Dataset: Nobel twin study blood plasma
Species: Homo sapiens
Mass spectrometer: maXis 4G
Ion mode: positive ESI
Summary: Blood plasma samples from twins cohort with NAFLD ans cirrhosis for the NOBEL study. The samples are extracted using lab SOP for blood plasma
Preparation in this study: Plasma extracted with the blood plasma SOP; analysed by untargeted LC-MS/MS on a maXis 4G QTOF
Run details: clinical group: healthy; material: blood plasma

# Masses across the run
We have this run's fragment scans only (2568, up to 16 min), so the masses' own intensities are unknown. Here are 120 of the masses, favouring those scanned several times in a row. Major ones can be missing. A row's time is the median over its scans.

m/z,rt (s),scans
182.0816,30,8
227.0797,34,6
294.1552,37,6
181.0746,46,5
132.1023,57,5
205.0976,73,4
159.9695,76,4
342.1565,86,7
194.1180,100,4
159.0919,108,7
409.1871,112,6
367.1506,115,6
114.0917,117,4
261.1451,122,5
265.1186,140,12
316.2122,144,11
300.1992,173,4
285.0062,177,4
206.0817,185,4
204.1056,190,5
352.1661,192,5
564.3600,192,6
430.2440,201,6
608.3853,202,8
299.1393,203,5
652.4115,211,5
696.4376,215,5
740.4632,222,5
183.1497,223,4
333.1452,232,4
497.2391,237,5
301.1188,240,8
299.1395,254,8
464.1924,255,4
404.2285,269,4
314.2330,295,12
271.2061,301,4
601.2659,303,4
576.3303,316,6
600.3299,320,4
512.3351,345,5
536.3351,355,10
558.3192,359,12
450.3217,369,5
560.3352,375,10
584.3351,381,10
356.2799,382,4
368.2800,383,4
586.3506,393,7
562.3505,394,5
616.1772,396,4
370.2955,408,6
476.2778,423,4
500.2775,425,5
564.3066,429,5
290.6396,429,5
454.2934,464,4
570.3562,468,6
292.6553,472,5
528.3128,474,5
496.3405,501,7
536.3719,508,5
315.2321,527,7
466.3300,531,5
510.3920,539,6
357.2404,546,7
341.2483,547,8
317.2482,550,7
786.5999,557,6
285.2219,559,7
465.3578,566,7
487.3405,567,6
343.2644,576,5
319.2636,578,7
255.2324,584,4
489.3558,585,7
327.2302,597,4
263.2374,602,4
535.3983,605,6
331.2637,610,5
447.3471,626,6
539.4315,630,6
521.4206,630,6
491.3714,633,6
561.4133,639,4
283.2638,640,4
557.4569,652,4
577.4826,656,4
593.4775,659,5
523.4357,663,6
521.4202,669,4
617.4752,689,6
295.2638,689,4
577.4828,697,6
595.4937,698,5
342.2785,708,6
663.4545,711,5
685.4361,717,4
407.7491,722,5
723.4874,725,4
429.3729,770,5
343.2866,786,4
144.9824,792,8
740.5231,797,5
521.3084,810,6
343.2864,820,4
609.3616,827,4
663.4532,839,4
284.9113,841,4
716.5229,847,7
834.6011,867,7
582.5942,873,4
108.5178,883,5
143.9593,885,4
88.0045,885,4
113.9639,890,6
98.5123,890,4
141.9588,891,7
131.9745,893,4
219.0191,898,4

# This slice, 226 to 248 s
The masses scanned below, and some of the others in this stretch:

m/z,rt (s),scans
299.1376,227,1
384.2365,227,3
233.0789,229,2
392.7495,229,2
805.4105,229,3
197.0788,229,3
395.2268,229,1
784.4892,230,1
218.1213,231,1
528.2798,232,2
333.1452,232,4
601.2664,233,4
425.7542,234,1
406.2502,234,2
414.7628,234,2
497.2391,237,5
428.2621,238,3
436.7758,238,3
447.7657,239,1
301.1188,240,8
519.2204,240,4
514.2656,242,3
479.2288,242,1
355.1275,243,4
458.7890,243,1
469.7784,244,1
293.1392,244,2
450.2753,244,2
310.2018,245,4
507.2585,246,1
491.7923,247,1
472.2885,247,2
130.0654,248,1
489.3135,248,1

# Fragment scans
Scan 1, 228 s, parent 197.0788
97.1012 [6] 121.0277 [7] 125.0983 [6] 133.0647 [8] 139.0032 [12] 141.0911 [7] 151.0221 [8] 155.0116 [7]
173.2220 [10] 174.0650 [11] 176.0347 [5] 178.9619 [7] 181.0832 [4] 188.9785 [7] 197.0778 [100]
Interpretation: The ion is C8H14NaO4+. Another ion of the same compound would help confirm this.

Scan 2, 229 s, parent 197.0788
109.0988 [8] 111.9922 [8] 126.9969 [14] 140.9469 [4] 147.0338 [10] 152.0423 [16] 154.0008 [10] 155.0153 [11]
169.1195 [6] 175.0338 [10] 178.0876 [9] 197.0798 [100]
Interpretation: The ion is C8H14NaO4+. Another ion of the same compound would help confirm this.

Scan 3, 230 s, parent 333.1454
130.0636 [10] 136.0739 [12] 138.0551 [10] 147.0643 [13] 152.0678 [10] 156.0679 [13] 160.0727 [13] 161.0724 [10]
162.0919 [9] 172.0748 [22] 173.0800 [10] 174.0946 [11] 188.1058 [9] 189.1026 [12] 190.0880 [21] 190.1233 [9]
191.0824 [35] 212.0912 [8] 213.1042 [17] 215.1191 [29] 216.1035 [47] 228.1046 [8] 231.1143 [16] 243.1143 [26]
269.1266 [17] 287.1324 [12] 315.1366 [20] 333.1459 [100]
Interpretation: Ion C17H21N2O5+, likely [M+H]+ of C17H20N2O5; structure open.

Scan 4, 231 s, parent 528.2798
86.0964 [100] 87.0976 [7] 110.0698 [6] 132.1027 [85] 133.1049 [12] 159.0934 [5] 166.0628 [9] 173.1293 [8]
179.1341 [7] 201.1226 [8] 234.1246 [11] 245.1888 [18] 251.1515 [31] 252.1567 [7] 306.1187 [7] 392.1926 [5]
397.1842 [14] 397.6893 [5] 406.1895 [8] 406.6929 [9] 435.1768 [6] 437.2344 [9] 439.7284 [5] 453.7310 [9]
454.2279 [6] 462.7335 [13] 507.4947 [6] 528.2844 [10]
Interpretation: By mass alone: 132.1027 C6H14NO2+, 86.0964 C5H12N+.

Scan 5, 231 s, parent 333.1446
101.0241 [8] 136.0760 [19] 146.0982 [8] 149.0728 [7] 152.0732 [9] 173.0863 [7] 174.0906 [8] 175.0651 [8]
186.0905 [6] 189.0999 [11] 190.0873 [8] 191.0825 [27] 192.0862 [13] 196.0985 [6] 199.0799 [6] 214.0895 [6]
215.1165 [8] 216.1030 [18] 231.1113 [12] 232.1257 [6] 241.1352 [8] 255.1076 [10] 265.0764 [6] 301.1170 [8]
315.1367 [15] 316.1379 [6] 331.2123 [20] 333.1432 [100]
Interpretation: Tentative composition C17H21N2O5+.

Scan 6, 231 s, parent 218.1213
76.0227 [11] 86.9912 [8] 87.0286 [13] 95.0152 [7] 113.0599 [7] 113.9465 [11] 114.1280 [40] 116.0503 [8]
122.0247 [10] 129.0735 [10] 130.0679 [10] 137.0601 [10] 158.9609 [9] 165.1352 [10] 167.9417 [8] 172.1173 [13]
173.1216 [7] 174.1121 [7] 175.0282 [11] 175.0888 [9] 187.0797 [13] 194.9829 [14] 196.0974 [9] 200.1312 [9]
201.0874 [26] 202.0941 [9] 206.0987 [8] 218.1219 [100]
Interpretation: Tentative composition C10H20NO2S+.

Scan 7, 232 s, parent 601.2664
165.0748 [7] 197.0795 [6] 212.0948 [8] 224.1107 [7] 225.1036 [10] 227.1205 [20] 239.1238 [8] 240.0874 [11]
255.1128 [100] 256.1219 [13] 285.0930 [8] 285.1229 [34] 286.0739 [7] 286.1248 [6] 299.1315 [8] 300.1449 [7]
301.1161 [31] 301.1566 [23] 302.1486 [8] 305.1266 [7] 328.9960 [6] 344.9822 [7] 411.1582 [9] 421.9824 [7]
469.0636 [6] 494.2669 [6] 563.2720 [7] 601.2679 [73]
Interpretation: Tentative composition C33H37N4O7+. Likely class: Tetrapyrroles and derivatives.
Peak formulas, by exact mass: 225.1036 C14H13N2O+; 239.1238 C8H19N2O6+; 240.0874 C11H14NO5+; 255.1128 C15H15N2O2+; 256.1219 C15H16N2O2+•; 285.1229 C16H17N2O3+; 300.1449 C14H22NO6+; 301.1161 C13H19NO7+•; 301.1566 C20H19N3+•

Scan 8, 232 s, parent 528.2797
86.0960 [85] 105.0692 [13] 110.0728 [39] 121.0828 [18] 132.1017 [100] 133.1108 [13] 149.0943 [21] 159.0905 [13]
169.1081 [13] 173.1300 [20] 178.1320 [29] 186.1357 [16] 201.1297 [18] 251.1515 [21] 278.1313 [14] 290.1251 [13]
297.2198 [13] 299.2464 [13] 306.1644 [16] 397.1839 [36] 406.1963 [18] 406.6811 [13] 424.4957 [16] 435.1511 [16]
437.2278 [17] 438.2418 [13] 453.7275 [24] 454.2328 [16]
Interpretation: By mass alone: 169.1081 C7H13N4O+, 86.0960 C5H12N+.

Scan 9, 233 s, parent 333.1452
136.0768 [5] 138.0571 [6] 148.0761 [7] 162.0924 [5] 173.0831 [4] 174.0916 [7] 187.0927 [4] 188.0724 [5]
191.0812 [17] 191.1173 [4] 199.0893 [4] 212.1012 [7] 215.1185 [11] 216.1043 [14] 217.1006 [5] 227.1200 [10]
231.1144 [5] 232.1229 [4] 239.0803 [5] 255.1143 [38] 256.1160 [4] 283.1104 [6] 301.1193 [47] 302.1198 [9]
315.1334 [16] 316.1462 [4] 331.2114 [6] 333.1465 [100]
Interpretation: Ion C17H21N2O5+, likely [M+H]+ of C17H20N2O5; structure open.
Peak formulas, by exact mass: 136.0768 C8H10NO+; 148.0761 C9H10NO+; 162.0924 C10H12NO+; 174.0916 C11H12NO+; 191.0812 C10H11N2O2+; 191.1173 C11H15N2O+; 215.1185 C13H15N2O+; 255.1143 C15H15N2O2+; 301.1193 C16H17N2O4+; 315.1334 C17H19N2O4+; 333.1465 precursor

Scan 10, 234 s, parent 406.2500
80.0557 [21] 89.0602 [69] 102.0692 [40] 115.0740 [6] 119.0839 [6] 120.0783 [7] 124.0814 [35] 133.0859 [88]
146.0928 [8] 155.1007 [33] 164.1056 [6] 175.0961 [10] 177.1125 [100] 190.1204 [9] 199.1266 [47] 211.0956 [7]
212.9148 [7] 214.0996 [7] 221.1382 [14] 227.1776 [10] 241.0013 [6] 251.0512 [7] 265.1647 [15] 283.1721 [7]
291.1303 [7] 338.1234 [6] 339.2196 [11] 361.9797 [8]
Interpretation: By mass alone: 146.0928 C5H12N3O2+, 133.0859 C6H13O3+, 89.0602 C4H9O2+.

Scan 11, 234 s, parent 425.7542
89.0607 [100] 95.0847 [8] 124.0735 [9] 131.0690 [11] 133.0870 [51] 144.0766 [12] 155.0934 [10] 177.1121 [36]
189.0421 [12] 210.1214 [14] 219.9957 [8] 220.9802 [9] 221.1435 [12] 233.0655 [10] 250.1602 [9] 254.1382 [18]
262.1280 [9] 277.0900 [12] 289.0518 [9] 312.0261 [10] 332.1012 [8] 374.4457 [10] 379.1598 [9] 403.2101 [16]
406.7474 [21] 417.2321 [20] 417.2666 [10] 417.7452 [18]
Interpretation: By mass alone: 144.0766 C5H10N3O2+.

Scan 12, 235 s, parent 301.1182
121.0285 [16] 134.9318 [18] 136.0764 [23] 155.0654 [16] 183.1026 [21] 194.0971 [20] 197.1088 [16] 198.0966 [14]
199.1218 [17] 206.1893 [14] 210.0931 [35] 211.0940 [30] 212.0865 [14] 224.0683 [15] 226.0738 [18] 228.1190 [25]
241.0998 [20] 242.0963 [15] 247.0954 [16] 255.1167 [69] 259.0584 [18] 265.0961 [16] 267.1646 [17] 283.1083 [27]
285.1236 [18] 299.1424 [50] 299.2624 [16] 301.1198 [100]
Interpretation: Tentative composition C16H17N2O4+.

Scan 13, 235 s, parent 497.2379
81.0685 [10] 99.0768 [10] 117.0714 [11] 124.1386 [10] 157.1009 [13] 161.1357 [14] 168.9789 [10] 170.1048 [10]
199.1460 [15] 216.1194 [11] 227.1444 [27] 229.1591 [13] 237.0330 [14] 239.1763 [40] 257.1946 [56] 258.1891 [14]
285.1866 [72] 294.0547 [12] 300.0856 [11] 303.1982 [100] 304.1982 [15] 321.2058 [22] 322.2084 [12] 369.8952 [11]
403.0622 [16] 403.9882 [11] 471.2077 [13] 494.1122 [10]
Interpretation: Tentative composition C25H37O10+. Much of the strong signal is not assigned to this ion.

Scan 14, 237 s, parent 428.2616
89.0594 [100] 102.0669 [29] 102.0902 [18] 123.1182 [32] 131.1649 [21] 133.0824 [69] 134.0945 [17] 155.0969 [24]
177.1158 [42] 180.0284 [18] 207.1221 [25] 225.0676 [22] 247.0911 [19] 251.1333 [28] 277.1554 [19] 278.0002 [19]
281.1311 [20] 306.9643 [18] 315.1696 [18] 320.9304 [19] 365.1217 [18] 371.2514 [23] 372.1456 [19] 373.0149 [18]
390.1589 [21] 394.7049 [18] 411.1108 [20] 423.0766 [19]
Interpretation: By mass alone: 89.0594 C4H9O2+.

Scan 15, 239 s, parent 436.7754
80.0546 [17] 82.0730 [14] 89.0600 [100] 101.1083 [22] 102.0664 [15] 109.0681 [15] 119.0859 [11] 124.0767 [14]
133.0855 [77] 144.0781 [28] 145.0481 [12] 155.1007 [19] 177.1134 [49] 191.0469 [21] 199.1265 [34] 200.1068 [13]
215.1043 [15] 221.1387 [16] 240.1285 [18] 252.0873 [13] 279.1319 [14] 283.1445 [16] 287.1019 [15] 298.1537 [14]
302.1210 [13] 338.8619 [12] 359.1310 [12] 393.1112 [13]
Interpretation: By mass alone: 119.0859 C9H11+, 102.0664 C3H8N3O+, 89.0600 C4H9O2+.

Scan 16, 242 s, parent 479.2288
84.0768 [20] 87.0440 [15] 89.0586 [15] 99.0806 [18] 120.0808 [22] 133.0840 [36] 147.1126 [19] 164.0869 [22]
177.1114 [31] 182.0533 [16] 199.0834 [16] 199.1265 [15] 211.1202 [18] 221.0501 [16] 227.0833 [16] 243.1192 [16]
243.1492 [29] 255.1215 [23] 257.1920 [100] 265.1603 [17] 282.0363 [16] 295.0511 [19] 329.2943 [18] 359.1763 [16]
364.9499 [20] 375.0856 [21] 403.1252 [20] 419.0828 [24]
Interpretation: By mass alone: 147.1126 C6H15N2O2+, 120.0808 C8H10N+, 99.0806 C6H11O+, 87.0440 C4H7O2+.

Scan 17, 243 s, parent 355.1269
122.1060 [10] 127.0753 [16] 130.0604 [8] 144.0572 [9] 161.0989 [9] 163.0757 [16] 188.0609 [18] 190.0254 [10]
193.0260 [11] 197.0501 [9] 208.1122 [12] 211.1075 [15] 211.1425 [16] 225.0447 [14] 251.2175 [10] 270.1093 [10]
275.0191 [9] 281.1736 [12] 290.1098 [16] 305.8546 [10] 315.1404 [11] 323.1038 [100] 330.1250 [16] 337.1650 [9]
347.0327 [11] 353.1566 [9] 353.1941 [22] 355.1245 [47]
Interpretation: Tentative composition C17H20N2NaO5+. This scan alone may not settle the call. Much of the strong signal is not assigned to this ion.

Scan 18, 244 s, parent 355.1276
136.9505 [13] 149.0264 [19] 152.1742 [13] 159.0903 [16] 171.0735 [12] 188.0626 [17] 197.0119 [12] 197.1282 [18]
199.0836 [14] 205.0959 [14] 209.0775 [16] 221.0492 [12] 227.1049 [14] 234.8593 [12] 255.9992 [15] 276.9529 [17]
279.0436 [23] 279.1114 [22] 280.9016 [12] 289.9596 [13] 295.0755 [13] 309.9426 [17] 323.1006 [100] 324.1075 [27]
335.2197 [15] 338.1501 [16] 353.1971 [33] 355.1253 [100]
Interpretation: Tentative composition C17H20N2NaO5+. This scan alone may not settle the call.

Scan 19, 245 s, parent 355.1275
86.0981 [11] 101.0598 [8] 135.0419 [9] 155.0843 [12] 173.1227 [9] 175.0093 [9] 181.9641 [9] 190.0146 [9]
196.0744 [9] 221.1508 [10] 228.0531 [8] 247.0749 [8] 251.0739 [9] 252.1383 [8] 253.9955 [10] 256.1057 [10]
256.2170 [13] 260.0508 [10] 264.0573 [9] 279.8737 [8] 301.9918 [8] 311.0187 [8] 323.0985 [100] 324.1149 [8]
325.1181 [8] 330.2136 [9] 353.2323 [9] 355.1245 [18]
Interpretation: Tentative composition C17H20N2NaO5+. This scan alone may not settle the call.

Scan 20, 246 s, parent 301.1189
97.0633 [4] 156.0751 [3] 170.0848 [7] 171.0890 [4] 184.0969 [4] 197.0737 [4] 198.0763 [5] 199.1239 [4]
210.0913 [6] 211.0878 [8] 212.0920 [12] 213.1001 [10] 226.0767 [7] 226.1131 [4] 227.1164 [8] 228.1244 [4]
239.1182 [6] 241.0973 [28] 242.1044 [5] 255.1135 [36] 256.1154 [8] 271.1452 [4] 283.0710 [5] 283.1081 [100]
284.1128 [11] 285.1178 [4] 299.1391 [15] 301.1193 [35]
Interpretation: Ion C16H17N2O4+, likely [M+H]+ of C16H16N2O4; structure open.
Peak formulas, by exact mass: 198.0763 C9H12NO4+; 210.0913 C14H12NO+; 211.0878 C13H11N2O+; 212.0920 C10H14NO4+; 239.1182 C15H15N2O+; 241.0973 C14H13N2O2+; 255.1135 C15H15N2O2+; 283.1081 C16H15N2O3+; 301.1193 precursor

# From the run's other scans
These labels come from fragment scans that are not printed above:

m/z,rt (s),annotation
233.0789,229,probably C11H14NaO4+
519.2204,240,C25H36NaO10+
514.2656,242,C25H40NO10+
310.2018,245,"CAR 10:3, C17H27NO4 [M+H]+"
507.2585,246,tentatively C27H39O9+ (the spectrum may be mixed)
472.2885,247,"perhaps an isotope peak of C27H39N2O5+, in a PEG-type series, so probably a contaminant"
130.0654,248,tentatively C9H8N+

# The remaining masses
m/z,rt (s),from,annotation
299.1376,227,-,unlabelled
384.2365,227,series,"probably a PEG-type polymer or detergent, in a series with steps of C2H4O"
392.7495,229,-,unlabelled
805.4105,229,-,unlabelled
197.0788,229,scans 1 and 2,probably C8H14NaO4+
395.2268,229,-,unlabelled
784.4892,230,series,"probably a PEG-type polymer or detergent, in a series with steps of C2H4O"
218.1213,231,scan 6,tentatively C10H20NO2S+
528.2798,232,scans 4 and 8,unlabelled
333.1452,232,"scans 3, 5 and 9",probably C17H20N2O5 [M+H]+
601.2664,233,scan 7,tentatively C33H37N4O7+
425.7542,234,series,"probably a PEG-type polymer or detergent, in a series with steps of C2H4O"
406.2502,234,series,"probably a PEG-type polymer or detergent, in a series with steps of C2H4O"
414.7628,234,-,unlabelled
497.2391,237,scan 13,tentatively C25H37O10+ (the spectrum may be mixed)
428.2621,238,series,"probably a PEG-type polymer or detergent, in a series with steps of C2H4O"
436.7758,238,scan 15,unlabelled
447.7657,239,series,"probably a PEG-type polymer or detergent, in a series with steps of C2H4O"
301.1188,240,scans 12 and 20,probably C16H16N2O4 [M+H]+
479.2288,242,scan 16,unlabelled
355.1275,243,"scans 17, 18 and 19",tentatively C17H20N2NaO5+ (the spectrum may be mixed)
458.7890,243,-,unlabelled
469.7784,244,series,"probably a PEG-type polymer or detergent, in a series with steps of C2H4O"
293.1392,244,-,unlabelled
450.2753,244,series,"probably a PEG-type polymer or detergent, in a series with steps of C2H4O"
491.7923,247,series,"probably a PEG-type polymer or detergent, in a series with steps of C2H4O"
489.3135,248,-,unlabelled